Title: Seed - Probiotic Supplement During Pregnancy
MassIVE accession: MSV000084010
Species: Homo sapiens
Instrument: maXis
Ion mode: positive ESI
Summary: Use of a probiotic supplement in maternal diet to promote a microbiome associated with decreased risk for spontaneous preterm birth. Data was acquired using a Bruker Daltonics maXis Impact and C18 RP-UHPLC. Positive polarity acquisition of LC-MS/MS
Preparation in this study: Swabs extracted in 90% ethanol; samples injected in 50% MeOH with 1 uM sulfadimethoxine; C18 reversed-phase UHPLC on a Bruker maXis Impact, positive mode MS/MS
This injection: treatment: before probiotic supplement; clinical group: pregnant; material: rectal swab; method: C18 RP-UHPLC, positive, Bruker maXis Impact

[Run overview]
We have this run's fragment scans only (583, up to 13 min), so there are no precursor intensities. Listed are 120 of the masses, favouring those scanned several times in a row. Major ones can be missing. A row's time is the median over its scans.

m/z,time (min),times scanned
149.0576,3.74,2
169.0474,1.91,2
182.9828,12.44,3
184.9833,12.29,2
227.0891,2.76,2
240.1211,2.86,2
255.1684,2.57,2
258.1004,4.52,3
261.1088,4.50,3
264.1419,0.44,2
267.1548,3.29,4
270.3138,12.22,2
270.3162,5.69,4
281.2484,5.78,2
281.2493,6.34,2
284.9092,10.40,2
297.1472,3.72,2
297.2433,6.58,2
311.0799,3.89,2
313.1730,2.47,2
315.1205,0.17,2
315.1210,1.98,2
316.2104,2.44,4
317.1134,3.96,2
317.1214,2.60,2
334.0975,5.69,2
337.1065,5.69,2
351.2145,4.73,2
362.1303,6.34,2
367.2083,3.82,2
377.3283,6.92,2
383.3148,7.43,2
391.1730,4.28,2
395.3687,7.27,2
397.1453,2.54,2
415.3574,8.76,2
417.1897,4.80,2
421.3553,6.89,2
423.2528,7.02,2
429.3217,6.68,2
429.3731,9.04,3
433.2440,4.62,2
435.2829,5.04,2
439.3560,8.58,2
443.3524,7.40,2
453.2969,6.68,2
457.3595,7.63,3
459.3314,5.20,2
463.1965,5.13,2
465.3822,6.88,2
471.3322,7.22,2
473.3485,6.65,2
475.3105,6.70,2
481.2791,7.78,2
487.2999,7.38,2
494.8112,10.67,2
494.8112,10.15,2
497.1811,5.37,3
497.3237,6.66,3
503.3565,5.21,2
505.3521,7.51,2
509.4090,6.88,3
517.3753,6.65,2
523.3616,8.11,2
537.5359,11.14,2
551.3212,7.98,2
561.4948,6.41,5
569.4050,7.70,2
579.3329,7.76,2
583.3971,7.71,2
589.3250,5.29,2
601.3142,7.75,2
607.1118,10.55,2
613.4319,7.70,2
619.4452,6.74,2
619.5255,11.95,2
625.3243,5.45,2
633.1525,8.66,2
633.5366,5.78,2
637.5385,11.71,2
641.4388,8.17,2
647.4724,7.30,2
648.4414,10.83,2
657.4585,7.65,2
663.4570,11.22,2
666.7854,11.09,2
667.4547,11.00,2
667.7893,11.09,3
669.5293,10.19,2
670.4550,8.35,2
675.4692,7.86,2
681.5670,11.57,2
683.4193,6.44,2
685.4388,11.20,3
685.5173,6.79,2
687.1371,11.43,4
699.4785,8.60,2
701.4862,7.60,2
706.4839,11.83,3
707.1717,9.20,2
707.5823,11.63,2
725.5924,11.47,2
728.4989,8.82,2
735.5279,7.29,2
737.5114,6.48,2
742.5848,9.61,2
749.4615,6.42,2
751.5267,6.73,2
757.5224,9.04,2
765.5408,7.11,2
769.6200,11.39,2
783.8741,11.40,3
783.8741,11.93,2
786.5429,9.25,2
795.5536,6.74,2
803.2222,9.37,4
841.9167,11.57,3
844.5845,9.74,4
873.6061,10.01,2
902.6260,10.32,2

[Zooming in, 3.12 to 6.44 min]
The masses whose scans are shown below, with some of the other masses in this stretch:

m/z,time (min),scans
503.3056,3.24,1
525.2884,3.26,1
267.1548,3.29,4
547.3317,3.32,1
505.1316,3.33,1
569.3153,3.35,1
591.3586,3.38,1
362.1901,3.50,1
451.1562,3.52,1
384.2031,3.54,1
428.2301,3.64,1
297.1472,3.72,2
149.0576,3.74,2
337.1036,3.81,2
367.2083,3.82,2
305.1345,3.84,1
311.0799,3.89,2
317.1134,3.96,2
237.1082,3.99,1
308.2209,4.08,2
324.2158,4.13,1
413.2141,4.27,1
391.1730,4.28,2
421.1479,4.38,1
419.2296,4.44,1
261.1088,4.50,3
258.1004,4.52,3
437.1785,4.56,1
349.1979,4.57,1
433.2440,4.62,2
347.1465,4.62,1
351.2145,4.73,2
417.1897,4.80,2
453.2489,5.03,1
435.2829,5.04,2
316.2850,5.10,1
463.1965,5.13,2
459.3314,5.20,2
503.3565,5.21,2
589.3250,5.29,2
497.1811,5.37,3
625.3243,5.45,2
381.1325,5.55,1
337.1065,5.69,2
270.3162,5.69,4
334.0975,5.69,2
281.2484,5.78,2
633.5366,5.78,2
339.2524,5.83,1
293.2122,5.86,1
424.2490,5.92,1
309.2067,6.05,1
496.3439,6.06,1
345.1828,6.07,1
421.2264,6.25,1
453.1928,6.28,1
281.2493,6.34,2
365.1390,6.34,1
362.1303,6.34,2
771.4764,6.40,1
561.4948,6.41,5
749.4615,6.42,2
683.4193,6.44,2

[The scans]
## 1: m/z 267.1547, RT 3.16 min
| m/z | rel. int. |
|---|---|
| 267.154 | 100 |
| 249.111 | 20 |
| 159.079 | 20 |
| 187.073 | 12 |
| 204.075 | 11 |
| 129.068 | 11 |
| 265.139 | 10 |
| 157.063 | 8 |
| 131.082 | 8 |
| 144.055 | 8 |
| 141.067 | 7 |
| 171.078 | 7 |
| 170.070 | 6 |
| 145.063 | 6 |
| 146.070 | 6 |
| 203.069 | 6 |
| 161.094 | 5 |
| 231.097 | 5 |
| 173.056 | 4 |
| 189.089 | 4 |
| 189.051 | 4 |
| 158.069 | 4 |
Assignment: Best ion formula, uncertain: C13H24NaO4+. A better scan would help confirm this.

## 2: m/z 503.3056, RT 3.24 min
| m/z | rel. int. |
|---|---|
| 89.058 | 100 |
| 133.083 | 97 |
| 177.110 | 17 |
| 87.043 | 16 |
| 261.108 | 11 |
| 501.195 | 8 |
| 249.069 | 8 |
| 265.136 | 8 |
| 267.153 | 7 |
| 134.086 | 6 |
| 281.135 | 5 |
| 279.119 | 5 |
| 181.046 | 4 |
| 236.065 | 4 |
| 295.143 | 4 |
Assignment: Best ion formula, uncertain: C22H47O12+. A better scan would help confirm this. Much of the strong signal is not assigned to this ion.

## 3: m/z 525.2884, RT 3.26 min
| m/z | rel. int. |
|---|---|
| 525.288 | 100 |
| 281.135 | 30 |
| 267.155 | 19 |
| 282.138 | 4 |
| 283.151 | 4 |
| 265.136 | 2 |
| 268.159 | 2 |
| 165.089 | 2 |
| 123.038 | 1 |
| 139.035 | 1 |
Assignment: The ion is C22H46NaO12+. This ion alone may not settle the call.

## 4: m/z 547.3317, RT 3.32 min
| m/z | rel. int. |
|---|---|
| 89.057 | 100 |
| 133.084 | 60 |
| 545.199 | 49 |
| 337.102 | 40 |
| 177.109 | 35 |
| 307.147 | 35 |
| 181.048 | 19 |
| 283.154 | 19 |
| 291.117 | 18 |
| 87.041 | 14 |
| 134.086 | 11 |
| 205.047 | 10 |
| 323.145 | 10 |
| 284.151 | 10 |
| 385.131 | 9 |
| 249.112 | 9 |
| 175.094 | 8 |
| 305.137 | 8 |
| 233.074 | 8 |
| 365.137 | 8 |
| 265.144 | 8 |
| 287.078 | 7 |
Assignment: Best ion formula, uncertain: C24H51O13+. A better scan would help confirm this. Much of the strong signal is not assigned to this ion.

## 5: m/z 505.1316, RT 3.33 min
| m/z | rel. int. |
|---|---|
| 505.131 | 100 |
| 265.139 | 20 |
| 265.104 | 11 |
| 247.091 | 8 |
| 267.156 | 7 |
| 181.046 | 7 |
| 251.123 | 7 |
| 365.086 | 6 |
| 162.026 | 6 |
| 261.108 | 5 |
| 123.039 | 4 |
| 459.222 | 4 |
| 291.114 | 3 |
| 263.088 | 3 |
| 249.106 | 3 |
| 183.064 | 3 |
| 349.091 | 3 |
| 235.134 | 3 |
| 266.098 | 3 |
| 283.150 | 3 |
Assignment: C22H26NaO12+; most likely C22H26O12 as [M+Na]+. No structure assigned.

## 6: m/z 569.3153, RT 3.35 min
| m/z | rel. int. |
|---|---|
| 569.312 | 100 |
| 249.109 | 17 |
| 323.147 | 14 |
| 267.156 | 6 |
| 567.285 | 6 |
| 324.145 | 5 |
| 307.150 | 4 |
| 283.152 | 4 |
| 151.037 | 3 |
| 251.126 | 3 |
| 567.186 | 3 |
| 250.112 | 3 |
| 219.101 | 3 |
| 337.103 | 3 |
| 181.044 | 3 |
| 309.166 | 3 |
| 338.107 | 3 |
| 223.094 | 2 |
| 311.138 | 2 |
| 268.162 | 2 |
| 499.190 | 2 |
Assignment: [M+Na]+ of C24H50O13, probably dodecaethylene glycol, OCCOCCOCCOCCOCCOCCOCCOCCOCCOCCOCCOCCO. Likely class: Organooxygen compounds. This ion alone may not settle the call.

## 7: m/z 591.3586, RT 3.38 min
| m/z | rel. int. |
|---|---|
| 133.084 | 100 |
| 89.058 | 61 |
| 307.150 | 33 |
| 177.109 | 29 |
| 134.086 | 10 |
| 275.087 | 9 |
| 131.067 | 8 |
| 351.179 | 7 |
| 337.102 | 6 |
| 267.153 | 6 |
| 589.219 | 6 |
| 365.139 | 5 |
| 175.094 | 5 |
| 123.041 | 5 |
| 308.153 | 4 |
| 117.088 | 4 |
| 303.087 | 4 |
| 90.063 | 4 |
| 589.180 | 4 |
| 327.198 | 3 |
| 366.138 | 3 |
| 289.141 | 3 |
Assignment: Best ion formula, uncertain: C26H55O14+. This ion alone may not settle the call. Much of the strong signal is not assigned to this ion.

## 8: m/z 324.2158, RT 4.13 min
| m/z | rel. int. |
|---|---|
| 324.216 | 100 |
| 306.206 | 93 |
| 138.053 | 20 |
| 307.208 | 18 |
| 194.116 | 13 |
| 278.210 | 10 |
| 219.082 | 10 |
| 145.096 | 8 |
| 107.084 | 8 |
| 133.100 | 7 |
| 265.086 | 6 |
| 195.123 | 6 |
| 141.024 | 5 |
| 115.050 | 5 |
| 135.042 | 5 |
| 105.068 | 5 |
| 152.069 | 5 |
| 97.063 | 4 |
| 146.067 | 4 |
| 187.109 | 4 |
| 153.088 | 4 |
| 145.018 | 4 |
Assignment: C18H30NO4+; most likely C18H29NO4 as [M+H]+. No structure assigned. A better scan would help confirm this.
Assigned peaks: m/z 107.084 C8H11+ | m/z 133.100 C10H13+ | m/z 138.053 C7H8NO2+ | m/z 194.116 C11H16NO2+ | m/z 278.210 C17H28NO2+ | m/z 306.206 C18H28NO3+ | m/z 324.216 C18H30NO4+ precursor

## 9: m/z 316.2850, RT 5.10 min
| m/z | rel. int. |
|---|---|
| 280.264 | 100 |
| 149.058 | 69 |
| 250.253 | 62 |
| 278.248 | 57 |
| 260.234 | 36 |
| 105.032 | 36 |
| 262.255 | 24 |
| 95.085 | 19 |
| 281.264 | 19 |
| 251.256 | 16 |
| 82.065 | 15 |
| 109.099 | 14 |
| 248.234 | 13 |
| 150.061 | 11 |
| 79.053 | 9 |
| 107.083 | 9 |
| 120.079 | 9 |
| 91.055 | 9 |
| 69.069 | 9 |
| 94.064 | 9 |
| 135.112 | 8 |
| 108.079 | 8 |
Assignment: Best ion formula, uncertain: C18H38NO3+.
Assigned peaks: m/z 69.069 C5H9+ | m/z 79.053 C6H7+ | m/z 82.065 C5H8N+ | m/z 91.055 C7H7+ | m/z 94.064 C6H8N+ | m/z 95.085 C7H11+ | m/z 108.079 C7H10N+ | m/z 120.079 C8H10N+ | m/z 250.253 C17H32N+ | m/z 262.255 C18H32N+ | m/z 280.264 C18H34NO+

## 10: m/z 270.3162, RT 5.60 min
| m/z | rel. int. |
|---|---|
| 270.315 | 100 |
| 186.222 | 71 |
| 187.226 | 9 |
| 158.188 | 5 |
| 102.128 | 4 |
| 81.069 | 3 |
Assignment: The ion is C18H40N+. Likely class: Organonitrogen compounds.
Assigned peaks: m/z 102.128 C6H16N+ | m/z 186.222 C12H28N+ | m/z 270.315 C18H40N+ precursor

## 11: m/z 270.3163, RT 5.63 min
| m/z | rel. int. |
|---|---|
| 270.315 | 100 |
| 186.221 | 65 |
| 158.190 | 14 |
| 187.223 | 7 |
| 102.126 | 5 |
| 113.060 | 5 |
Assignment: The ion is C18H40N+. Likely class: Organonitrogen compounds.
Assigned peaks: m/z 158.190 C10H24N+ | m/z 186.221 C12H28N+ | m/z 270.315 C18H40N+ precursor

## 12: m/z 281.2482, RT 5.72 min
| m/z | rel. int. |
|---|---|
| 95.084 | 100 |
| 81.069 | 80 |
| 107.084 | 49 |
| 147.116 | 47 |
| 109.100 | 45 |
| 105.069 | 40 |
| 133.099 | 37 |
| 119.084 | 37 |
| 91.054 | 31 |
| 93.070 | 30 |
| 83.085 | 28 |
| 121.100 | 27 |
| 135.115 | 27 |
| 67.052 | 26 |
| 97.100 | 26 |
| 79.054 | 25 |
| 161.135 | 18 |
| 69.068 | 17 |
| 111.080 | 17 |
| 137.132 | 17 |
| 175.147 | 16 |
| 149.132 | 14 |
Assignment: The ion is C18H33O2+. Likely class: Fatty Acyls.
Assigned peaks: m/z 79.054 C6H7+ | m/z 81.069 C6H9+ | m/z 83.085 C6H11+ | m/z 91.054 C7H7+ | m/z 93.070 C7H9+ | m/z 95.084 C7H11+ | m/z 97.100 C7H13+ | m/z 105.069 C8H9+ | m/z 107.084 C8H11+ | m/z 109.100 C8H13+ | m/z 111.080 C7H11O+ | m/z 119.084 C9H11+ | m/z 121.100 C9H13+ | m/z 135.115 C10H15+ | m/z 137.132 C10H17+ | m/z 147.116 C11H15+ | m/z 149.132 C11H17+

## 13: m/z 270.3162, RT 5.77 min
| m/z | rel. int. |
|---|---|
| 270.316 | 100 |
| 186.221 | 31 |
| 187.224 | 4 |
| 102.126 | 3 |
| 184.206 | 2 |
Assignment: The ion is C18H40N+. Likely class: Organonitrogen compounds.
Assigned peaks: m/z 102.126 C6H16N+ | m/z 184.206 C12H26N+ | m/z 186.221 C12H28N+ | m/z 270.316 C18H40N+ precursor

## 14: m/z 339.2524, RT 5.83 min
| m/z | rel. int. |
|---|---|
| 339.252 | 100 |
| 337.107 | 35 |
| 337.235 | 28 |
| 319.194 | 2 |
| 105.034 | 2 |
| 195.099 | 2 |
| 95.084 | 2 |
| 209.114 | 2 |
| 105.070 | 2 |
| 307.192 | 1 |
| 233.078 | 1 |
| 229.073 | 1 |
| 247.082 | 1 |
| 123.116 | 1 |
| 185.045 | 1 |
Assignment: The ion is C18H36NaO4+. This ion alone may not settle the call.

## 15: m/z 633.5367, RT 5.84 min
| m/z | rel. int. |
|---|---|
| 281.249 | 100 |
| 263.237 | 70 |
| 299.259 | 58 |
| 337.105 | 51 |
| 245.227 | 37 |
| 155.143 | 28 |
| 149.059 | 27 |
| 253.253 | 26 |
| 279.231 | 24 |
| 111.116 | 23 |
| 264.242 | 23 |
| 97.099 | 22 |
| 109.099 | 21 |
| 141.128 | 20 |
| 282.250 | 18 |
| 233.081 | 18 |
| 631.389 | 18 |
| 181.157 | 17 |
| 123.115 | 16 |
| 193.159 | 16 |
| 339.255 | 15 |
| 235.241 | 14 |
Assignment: The ion is C36H73O8+. Likely class: Fatty Acyls.
Assigned peaks: m/z 109.099 C8H13+ | m/z 111.116 C8H15+ | m/z 141.128 C9H17O+ | m/z 149.059 C9H9O2+ | m/z 155.143 C10H19O+ | m/z 193.159 C13H21O+ | m/z 235.241 C17H31+ | m/z 245.227 C18H29+ | m/z 253.253 C17H33O+ | m/z 263.237 C18H31O+ | m/z 279.231 C18H31O2+ | m/z 281.249 C18H33O2+ | m/z 299.259 C18H35O3+ | m/z 339.255 C20H35O4+

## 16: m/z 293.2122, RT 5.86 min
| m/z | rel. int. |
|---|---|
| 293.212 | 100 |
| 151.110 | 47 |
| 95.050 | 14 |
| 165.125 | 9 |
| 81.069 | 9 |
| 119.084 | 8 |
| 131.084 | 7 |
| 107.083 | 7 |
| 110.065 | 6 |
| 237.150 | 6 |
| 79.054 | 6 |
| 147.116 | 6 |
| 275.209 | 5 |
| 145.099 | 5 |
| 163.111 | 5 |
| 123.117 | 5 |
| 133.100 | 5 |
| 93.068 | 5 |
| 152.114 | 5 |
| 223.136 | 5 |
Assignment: The ion is C18H29O3+.
Assigned peaks: m/z 79.054 C6H7+ | m/z 81.069 C6H9+ | m/z 93.068 C7H9+ | m/z 95.050 C6H7O+ | m/z 119.084 C9H11+ | m/z 123.117 C9H15+ | m/z 131.084 C10H11+ | m/z 133.100 C10H13+ | m/z 147.116 C11H15+ | m/z 151.110 C10H15O+ | m/z 163.111 C11H15O+ | m/z 223.136 C13H19O3+ | m/z 237.150 C14H21O3+ | m/z 293.212 C18H29O3+ precursor
Candidates for C18H28O3 [M+H]+, with the chance of each: FA 18:4+1O, CCC=CCC1C(=O)C=CC1CCCCCCCC(=O)O 0.07 | 12,13(S)-EOTrE, CCC=CCC1OC1=CC=CCCCCCCCC(=O)O 0.04 | something else 0.89

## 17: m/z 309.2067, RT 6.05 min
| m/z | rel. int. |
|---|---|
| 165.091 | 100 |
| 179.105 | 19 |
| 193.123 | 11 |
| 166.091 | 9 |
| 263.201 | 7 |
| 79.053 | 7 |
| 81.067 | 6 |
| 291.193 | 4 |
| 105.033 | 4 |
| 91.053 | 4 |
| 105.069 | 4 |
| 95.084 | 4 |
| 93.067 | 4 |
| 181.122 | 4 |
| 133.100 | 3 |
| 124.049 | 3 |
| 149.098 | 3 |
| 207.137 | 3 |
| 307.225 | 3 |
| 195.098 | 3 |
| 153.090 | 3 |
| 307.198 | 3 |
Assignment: Formula only (level 4): ion C18H29O4+; adduct uncertain.
Assigned peaks: m/z 79.053 C6H7+ | m/z 105.033 C7H5O+ | m/z 165.091 C10H13O2+ | m/z 179.105 C11H15O2+ | m/z 193.123 C12H17O2+ | m/z 263.201 C17H27O2+ | m/z 291.193 C18H27O3+

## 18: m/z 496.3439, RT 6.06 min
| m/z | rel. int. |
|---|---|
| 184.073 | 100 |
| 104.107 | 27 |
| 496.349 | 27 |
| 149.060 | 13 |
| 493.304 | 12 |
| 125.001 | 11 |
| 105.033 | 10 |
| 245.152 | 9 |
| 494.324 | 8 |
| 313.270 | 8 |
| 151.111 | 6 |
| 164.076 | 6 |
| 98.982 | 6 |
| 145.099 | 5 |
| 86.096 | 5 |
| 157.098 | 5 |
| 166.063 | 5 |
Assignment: C24H50NO7P, [M+H]+: LPC 16:0 or an isomer (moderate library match). (lysophosphatidylcholine).
Assigned peaks: m/z 86.096 C5H12N+ | m/z 104.107 C5H14NO+ | m/z 125.001 C2H6O4P+ | m/z 166.063 C5H13NO3P+ | m/z 184.073 C5H15NO4P+

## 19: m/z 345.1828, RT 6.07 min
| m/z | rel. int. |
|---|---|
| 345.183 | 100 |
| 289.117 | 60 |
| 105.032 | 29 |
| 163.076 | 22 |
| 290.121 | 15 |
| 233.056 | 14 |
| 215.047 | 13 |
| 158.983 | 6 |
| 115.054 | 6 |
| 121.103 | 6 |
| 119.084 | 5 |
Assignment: C15H31NaO5P+; most likely C15H31O5P as [M+Na]+. No structure assigned. Likely class: Organic phosphonic acids and derivatives.
Assigned peaks: m/z 115.054 C9H7+ | m/z 121.103 C9H13+ | m/z 163.076 C10H11O2+ | m/z 215.047 C7H13NaO4P+ | m/z 233.056 C7H15NaO5P+ | m/z 289.117 C11H23NaO5P+ | m/z 345.183 C15H31NaO5P+ precursor
Candidates for C15H31O5P [M+Na]+, with the chance of each: butyl 3-dibutoxyphosphorylpropanoate, CCCCOC(=O)CCP(=O)(OCCCC)OCCCC 0.46 | butyl 2-dibutoxyphosphorylpropanoate, CCCCOC(=O)C(C)P(=O)(OCCCC)OCCCC 0.07 | something else 0.47

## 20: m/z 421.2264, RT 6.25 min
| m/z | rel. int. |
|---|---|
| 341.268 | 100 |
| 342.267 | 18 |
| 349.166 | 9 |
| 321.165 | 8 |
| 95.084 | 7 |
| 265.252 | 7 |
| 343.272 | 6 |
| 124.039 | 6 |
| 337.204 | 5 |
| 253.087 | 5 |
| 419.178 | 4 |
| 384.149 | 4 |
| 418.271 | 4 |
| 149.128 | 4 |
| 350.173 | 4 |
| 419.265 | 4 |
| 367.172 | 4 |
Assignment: [M+Na]+ of C18H38O7S; a weak lead is 2-[2-(2-dodecoxyethoxy)ethoxy]ethyl hydrogen sulfate, CCCCCCCCCCCCOCCOCCOCCOS(=O)(=O)O or something close to it. Likely class: Organic sulfuric acids and derivatives.
Assigned peaks: m/z 265.252 C16H34NaO+ | m/z 337.204 C16H33O5S+ | m/z 341.268 C18H38NaO4+

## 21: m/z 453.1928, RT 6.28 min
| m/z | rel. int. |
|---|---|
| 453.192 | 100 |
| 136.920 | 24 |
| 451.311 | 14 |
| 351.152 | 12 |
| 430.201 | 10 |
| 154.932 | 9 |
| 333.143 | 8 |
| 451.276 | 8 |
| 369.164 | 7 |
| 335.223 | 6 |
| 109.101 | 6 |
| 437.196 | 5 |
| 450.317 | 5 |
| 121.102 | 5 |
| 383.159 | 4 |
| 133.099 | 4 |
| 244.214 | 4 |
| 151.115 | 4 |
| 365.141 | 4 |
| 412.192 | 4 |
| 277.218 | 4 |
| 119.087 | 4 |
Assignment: Best ion formula, uncertain: C24H30NaO7+. A better scan would help confirm this.

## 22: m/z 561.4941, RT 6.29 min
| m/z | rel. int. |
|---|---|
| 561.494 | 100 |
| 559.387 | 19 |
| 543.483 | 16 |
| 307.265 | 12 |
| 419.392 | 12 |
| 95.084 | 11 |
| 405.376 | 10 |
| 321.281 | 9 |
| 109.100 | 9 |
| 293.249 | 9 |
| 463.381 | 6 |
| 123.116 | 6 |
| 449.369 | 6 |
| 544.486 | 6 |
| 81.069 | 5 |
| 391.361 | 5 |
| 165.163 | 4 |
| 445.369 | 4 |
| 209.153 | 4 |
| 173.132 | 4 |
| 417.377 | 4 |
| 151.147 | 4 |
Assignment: Best ion formula, uncertain: C36H65O4+. Likely class: Fatty Acyls.
Assigned peaks: m/z 81.069 C6H9+ | m/z 95.084 C7H11+ | m/z 109.100 C8H13+ | m/z 123.116 C9H15+ | m/z 151.147 C11H19+ | m/z 165.163 C12H21+ | m/z 173.132 C13H17+ | m/z 209.153 C13H21O2+ | m/z 293.249 C19H33O2+ | m/z 307.265 C20H35O2+ | m/z 321.281 C21H37O2+ | m/z 391.361 C26H47O2+ | m/z 405.376 C27H49O2+ | m/z 417.377 C28H49O2+ | m/z 419.392 C28H51O2+ | m/z 445.369 C29H49O3+ | m/z 449.369 C28H49O4+ | m/z 463.381 C29H51O4+ | m/z 543.483 C36H63O3+ | m/z 561.494 C36H65O4+ precursor

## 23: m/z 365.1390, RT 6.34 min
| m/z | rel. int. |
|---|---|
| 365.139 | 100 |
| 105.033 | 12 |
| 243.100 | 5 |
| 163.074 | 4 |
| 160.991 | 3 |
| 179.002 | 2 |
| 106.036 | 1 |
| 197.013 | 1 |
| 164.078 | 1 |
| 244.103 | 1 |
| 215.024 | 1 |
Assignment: Tentatively Di(propylene glycol) dibenzoate, CC(COCC(C)OC(=O)c1ccccc1)OC(=O)c1ccccc1 (C20H22O5, [M+Na]+). Likely class: Benzene and substituted derivatives.
Candidates for C20H22O5 [M+Na]+, with the chance of each: Di(propylene glycol) dibenzoate, CC(COCC(C)OC(=O)c1ccccc1)OC(=O)c1ccccc1 0.55 | 2-(2-benzoyloxypropoxy)propyl benzoate, CC(COC(=O)c1ccccc1)OCC(C)OC(=O)c1ccccc1 0.16 | 2-(1-benzoyloxypropan-2-yloxy)propyl benzoate, CC(COC(=O)c1ccccc1)OC(C)COC(=O)c1ccccc1 0.07 | something else 0.22

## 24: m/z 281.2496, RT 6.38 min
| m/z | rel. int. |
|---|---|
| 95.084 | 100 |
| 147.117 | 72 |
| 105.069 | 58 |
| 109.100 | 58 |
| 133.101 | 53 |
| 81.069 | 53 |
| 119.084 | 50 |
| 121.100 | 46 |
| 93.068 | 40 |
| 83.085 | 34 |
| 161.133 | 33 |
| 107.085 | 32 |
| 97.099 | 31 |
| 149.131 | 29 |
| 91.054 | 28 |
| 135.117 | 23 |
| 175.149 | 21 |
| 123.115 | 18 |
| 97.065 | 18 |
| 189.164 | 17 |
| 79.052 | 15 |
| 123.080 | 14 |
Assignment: Best ion formula, uncertain: C18H33O2+.
Assigned peaks: m/z 81.069 C6H9+ | m/z 83.085 C6H11+ | m/z 91.054 C7H7+ | m/z 93.068 C7H9+ | m/z 95.084 C7H11+ | m/z 97.065 C6H9O+ | m/z 105.069 C8H9+ | m/z 107.085 C8H11+ | m/z 109.100 C8H13+ | m/z 119.084 C9H11+ | m/z 121.100 C9H13+ | m/z 123.080 C8H11O+ | m/z 123.115 C9H15+ | m/z 133.101 C10H13+ | m/z 135.117 C10H15+ | m/z 147.117 C11H15+ | m/z 149.131 C11H17+

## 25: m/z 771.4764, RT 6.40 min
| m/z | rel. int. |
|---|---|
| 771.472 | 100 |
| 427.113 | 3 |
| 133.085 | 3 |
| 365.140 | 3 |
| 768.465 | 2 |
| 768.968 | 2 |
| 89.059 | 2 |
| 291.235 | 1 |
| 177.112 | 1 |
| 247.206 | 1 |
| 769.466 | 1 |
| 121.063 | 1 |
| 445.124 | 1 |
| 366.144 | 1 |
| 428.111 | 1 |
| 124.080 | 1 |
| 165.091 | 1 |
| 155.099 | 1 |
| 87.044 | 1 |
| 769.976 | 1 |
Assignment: Low-mass fragments fit 89.059 C4H9O2+, 87.044 C4H7O2+.

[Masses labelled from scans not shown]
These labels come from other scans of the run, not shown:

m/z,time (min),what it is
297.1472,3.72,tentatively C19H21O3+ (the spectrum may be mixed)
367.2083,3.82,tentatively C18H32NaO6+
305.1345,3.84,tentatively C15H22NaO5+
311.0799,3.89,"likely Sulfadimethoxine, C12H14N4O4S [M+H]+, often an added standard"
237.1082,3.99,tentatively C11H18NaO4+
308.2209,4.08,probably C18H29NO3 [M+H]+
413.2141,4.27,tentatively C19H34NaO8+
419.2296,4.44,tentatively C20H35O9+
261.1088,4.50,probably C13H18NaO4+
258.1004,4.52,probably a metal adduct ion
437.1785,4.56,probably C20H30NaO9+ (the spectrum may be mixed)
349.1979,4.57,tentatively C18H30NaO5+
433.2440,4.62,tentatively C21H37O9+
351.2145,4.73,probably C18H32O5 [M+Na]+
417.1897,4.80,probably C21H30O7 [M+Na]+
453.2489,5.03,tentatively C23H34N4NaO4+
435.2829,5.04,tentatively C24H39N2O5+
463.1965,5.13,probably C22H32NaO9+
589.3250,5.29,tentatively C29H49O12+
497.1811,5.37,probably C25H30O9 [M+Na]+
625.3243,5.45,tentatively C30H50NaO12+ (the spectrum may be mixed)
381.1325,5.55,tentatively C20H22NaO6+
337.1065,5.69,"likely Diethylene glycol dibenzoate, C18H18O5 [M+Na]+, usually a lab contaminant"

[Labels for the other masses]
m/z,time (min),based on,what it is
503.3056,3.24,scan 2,tentatively C22H47O12+ (the spectrum may be mixed)
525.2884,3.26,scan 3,probably C22H46NaO12+
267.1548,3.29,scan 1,tentatively C13H24NaO4+
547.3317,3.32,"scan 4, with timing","probably [M+H]+ of the molecule that gives 569.3153 (likely dodecaethylene glycol), usually a lab contaminant"
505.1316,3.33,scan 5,probably C22H26O12 [M+Na]+
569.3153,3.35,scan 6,"likely dodecaethylene glycol, C24H50O13 [M+Na]+, usually a lab contaminant"
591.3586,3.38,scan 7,tentatively C26H55O14+ (the spectrum may be mixed)
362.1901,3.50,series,"probably an ethoxylated polymer, one of a series with steps of C2H4O"
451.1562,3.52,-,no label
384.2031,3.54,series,"probably an ethoxylated polymer, one of a series with steps of C2H4O"
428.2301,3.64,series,"probably an ethoxylated polymer, one of a series with steps of C2H4O"
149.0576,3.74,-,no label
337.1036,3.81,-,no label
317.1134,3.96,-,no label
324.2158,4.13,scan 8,probably C18H29NO4 [M+H]+
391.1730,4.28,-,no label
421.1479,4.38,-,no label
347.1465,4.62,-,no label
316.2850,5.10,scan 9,tentatively C18H38NO3+
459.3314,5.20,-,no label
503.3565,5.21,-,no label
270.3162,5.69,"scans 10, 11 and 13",C18H40N+
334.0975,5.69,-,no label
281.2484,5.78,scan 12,C18H33O2+
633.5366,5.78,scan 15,C36H73O8+
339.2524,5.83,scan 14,probably C18H36NaO4+
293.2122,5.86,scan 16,C18H29O3+
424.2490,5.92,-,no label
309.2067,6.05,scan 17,C18H29O4+
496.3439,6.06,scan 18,"tentatively LPC 16:0 or an isomer, C24H50NO7P [M+H]+"
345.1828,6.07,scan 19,probably C15H31O5P [M+Na]+
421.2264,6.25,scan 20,"tentatively 2-[2-(2-dodecoxyethoxy)ethoxy]ethyl hydrogen sulfate or an isomer, C18H38O7S [M+Na]+, usually a lab contaminant"
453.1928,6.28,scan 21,tentatively C24H30NaO7+
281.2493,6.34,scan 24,tentatively C18H33O2+
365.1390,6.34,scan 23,"tentatively Di(propylene glycol) dibenzoate, C20H22O5 [M+Na]+, usually a lab contaminant"
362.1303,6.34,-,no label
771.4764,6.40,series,"probably an ethoxylated polymer, one of a series with steps of C2H4O"
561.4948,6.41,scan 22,tentatively C36H65O4+
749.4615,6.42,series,"probably an ethoxylated polymer, one of a series with steps of C2H4O"
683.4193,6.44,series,"probably an ethoxylated polymer, one of a series with steps of C2H4O"

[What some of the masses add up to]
- At 3.35 min, 2 masses probably come from one molecule, likely dodecaethylene glycol (C24H50O13), usually a lab contaminant: 569.3153 [M+Na]+ and 547.3317 [M+H]+.